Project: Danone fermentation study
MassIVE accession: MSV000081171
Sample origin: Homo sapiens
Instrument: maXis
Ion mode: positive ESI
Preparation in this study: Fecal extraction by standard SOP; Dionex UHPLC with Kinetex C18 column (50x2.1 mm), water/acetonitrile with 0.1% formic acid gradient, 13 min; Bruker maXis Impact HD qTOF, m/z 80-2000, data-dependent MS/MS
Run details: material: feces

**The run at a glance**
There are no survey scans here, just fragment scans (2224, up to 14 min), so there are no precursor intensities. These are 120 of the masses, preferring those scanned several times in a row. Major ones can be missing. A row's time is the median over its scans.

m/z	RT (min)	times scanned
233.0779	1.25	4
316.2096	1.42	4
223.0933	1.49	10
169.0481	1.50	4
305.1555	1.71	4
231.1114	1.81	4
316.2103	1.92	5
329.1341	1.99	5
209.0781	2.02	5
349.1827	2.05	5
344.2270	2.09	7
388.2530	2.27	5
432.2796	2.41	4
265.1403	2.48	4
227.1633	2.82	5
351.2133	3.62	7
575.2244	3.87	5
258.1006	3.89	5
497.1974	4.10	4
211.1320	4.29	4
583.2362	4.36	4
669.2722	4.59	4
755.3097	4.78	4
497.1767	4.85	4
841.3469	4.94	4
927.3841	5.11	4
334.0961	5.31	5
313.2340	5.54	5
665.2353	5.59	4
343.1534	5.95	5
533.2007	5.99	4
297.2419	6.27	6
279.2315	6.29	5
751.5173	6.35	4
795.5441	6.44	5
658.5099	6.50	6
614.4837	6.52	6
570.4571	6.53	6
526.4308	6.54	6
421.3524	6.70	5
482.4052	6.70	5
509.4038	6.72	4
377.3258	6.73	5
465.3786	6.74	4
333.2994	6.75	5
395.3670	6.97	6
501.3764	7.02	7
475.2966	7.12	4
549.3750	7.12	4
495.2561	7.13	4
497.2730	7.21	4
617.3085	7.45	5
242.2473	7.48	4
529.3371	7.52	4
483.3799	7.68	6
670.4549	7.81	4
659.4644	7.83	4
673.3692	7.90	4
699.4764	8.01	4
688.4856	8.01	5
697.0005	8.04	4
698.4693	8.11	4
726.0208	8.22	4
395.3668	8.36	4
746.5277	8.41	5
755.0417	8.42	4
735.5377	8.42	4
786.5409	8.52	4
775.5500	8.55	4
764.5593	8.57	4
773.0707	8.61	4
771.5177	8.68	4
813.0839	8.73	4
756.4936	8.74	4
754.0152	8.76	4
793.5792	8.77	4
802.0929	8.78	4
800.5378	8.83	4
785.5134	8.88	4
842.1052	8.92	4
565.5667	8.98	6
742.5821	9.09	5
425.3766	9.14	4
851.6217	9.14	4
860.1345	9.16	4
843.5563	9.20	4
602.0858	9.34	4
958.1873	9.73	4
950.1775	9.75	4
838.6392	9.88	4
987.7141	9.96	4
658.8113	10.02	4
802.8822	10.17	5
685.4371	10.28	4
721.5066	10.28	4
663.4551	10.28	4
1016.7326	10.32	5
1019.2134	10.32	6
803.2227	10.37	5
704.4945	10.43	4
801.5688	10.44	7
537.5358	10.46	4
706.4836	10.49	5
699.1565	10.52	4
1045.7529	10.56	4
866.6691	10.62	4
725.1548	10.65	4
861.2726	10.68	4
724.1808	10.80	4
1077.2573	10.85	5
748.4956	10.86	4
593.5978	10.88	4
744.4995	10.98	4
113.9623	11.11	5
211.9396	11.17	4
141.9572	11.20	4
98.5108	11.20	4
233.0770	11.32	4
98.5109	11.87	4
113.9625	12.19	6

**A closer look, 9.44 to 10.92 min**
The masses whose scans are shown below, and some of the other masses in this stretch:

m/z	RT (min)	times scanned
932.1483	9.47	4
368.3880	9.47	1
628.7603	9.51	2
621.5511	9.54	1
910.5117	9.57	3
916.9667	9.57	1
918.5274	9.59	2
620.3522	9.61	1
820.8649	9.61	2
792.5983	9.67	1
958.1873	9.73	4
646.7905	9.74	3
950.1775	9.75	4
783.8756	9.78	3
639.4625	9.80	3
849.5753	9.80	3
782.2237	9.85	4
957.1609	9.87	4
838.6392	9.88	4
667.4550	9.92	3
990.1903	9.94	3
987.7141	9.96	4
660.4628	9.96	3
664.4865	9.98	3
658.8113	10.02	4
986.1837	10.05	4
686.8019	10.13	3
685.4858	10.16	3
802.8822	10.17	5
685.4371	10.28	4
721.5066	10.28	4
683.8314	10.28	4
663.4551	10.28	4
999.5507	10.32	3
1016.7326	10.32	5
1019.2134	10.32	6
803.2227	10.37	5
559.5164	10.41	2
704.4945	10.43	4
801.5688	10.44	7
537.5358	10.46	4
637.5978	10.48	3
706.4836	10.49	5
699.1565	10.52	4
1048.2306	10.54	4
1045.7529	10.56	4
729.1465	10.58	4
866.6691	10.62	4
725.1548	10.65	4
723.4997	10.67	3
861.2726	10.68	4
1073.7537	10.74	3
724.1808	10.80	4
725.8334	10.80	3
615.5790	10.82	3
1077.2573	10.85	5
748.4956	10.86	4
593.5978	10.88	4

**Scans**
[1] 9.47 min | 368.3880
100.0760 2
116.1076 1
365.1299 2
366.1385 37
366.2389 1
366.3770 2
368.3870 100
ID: Tentative composition C24H50NO+. The call may need more than this one scan.

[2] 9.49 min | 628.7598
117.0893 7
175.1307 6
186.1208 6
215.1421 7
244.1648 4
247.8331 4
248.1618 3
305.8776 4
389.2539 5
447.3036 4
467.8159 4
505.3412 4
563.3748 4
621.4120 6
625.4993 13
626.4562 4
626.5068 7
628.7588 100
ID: Reads as inorganic or metal-containing ion. A better scan would help confirm this.

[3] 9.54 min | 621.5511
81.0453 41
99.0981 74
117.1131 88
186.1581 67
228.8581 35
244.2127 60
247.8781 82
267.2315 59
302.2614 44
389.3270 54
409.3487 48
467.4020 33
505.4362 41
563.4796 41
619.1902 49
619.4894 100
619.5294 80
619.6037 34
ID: By mass alone: 117.1131 C4H13N4+, 81.0453 C4H5N2+. No formula scored well. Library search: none.

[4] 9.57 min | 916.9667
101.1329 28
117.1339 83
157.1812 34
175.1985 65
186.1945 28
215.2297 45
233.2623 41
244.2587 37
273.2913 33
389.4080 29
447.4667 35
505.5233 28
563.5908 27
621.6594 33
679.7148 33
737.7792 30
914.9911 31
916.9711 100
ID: By mass alone: 101.1329 C7H17+. No formula scored well. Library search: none.

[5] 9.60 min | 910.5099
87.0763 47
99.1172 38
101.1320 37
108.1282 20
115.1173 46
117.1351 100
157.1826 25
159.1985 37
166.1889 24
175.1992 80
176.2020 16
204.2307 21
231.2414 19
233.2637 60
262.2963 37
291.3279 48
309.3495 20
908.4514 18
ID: By mass alone: 101.1320 C7H17+, 99.1172 C7H15+. No formula scored well. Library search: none.

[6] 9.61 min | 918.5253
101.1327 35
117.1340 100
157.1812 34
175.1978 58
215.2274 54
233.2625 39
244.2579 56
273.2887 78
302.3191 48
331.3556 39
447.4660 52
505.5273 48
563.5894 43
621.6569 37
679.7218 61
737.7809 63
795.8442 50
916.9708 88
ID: By mass alone: 101.1327 C7H17+. No formula scored well. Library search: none.

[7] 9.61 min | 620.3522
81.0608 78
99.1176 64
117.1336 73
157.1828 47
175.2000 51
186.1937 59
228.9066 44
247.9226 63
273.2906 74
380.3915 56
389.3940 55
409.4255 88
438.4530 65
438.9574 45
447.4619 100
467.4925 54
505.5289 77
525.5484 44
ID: By mass alone: 99.1176 C7H15+. No formula scored well. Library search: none.

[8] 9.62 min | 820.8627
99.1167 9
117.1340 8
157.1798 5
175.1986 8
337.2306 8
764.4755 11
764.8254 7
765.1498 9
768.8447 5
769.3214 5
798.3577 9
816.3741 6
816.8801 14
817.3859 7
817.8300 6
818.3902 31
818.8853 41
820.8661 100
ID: By mass alone: 99.1167 C7H15+. No formula scored well. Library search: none.

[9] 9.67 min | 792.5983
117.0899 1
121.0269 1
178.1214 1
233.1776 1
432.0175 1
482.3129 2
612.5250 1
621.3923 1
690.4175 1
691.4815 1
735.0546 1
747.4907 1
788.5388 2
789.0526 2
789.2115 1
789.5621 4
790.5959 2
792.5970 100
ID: Tentative composition C44H83NNaO9+. Another ion of the same compound would help confirm this.

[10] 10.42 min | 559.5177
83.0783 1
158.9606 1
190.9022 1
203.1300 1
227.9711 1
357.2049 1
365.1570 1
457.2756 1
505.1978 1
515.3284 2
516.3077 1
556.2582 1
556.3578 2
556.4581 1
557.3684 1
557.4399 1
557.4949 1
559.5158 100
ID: The ion is C34H68N2NaO2+. Another ion of the same compound would help confirm this.

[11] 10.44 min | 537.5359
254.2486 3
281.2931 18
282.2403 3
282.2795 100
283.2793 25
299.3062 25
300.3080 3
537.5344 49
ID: [M+H]+ of C34H68N2O2; a weak lead is N-[2-(hexadecanoylamino)ethyl]hexadecanamide, CCCCCCCCCCCCCCCC(=O)NCCNC(=O)CCCCCCCCCCCCCCC or something close to it. A better scan would help confirm this.

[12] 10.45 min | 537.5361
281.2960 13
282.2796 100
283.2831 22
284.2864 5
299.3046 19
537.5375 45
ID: [M+H]+ of C34H68N2O2; a weak lead is N-[2-(hexadecanoylamino)ethyl]hexadecanamide, CCCCCCCCCCCCCCCC(=O)NCCNC(=O)CCCCCCCCCCCCCCC or something close to it. Class: Fatty Acyls.

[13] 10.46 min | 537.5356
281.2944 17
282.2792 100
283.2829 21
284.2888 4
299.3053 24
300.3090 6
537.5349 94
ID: [M+H]+ of C34H68N2O2; a weak lead is N-[2-(hexadecanoylamino)ethyl]hexadecanamide, CCCCCCCCCCCCCCCC(=O)NCCNC(=O)CCCCCCCCCCCCCCC or something close to it. Class: Fatty Acyls.

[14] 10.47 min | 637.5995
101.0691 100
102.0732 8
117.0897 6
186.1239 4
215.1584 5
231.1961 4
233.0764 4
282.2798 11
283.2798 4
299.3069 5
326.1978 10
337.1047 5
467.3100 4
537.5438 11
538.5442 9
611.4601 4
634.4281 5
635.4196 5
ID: Reads as inorganic or metal-containing ion. A better scan would help confirm this.

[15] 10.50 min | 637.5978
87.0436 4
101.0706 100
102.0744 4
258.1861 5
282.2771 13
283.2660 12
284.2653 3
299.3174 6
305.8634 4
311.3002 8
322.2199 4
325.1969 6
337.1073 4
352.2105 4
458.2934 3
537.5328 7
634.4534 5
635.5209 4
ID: Reads as inorganic or metal-containing ion. A better scan would help confirm this.

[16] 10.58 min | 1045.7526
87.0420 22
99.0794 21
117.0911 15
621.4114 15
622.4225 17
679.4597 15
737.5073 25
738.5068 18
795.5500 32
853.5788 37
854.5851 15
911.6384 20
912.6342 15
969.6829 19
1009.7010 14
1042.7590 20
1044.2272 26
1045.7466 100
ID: By mass alone: 117.0911 C6H13O2+. No formula scored well. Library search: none.

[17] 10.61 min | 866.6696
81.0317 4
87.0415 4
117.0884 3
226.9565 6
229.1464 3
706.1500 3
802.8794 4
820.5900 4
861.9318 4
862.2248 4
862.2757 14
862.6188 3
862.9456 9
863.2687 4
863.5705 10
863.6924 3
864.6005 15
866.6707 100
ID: Tentative composition C48H93NNaO10+. Another ion of the same compound would help confirm this.

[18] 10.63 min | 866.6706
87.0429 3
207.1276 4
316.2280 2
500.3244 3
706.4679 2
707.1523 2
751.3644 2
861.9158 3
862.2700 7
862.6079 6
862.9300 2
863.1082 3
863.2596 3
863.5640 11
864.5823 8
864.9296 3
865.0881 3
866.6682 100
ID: Tentative composition C48H93NNaO10+. Another ion of the same compound would help confirm this.

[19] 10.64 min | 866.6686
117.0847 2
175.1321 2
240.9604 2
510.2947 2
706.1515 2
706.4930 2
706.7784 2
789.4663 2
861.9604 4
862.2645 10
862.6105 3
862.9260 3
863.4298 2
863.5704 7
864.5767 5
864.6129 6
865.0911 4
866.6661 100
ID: Tentative composition C48H93NNaO10+. Another ion of the same compound would help confirm this.

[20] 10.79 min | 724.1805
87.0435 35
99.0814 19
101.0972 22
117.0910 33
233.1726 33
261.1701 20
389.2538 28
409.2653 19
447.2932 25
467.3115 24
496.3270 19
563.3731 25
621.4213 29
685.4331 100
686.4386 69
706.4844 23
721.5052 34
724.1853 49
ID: By mass alone: 117.0910 C6H13O2+, 87.0435 C4H7O2+. No formula scored well. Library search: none.

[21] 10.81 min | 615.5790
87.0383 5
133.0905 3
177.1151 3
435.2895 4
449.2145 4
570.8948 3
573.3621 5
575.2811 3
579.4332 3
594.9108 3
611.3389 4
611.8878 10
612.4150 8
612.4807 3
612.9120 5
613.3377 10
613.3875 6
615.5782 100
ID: Tentative composition C38H76N2NaO2+. Another ion of the same compound would help confirm this.

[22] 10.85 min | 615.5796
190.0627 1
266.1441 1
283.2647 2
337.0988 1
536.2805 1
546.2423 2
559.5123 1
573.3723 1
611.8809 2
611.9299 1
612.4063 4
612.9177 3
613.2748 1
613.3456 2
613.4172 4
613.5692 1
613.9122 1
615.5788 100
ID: Tentative composition C38H76N2NaO2+. Another ion of the same compound would help confirm this.

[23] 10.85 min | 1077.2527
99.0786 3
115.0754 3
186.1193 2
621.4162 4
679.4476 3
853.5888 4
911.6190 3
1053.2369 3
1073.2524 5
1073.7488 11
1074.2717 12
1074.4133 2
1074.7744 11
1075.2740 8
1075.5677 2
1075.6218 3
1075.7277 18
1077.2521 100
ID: By mass alone: 115.0754 C6H11O2+. No formula scored well. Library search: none.

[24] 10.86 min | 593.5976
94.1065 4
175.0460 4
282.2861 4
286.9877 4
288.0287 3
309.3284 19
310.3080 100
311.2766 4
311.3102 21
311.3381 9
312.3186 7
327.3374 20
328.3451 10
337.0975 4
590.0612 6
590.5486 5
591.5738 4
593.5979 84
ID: The ion is C38H77N2O2+. A better scan would help confirm this.

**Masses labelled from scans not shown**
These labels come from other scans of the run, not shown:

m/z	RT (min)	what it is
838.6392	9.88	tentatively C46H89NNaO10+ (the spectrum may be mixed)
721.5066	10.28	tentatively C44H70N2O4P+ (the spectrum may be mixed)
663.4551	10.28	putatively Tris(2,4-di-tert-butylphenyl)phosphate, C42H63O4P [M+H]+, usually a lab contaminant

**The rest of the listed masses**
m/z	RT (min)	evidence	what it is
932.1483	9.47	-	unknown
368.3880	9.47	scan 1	tentatively C24H50NO+
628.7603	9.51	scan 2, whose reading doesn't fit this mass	unknown
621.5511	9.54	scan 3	unknown
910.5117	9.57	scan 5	unknown
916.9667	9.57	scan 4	unknown
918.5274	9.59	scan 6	unknown
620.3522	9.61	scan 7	unknown
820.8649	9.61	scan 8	unknown
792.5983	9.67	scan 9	tentatively C44H83NNaO9+
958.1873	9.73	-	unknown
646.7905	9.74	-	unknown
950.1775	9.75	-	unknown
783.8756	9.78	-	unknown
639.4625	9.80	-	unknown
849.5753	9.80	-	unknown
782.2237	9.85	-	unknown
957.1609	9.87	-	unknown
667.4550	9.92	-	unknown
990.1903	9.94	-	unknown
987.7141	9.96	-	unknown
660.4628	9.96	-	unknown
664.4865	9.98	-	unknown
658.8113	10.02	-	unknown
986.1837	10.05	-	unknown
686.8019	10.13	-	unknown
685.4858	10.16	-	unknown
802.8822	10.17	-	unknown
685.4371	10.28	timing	probably [M+Na]+ of the molecule that gives 663.4551 (putatively Tris(2,4-di-tert-butylphenyl)phosphate), usually a lab contaminant
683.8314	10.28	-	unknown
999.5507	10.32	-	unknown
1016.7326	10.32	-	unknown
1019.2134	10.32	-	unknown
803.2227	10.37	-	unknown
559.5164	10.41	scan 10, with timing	probably [M+Na]+ of the molecule that gives 537.5358 (tentatively N-[2-(hexadecanoylamino)ethyl]hexadecanamide or an isomer), usually a lab contaminant
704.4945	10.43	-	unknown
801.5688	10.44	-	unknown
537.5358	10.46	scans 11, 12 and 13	tentatively N-[2-(hexadecanoylamino)ethyl]hexadecanamide or an isomer, C34H68N2O2 [M+H]+, usually a lab contaminant
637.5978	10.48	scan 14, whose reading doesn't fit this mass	unknown
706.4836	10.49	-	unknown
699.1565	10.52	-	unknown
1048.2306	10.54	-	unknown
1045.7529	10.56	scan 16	unknown
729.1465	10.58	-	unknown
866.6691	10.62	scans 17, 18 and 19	tentatively C48H93NNaO10+
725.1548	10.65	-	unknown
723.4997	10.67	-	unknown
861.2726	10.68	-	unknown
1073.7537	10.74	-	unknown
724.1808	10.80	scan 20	unknown
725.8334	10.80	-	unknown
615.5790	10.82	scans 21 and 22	tentatively C38H76N2NaO2+
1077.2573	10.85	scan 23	unknown
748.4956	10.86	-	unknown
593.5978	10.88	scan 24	probably C38H77N2O2+

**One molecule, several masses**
- At 10.28 min, 2 masses probably come from one molecule, putatively Tris(2,4-di-tert-butylphenyl)phosphate (C42H63O4P), usually a lab contaminant: 663.4551 [M+H]+ and 685.4371 [M+Na]+.
- At 10.46 min, 2 masses probably come from one molecule, tentatively N-[2-(hexadecanoylamino)ethyl]hexadecanamide or an isomer (C34H68N2O2), usually a lab contaminant: 537.5358 [M+H]+ and 559.5164 [M+Na]+.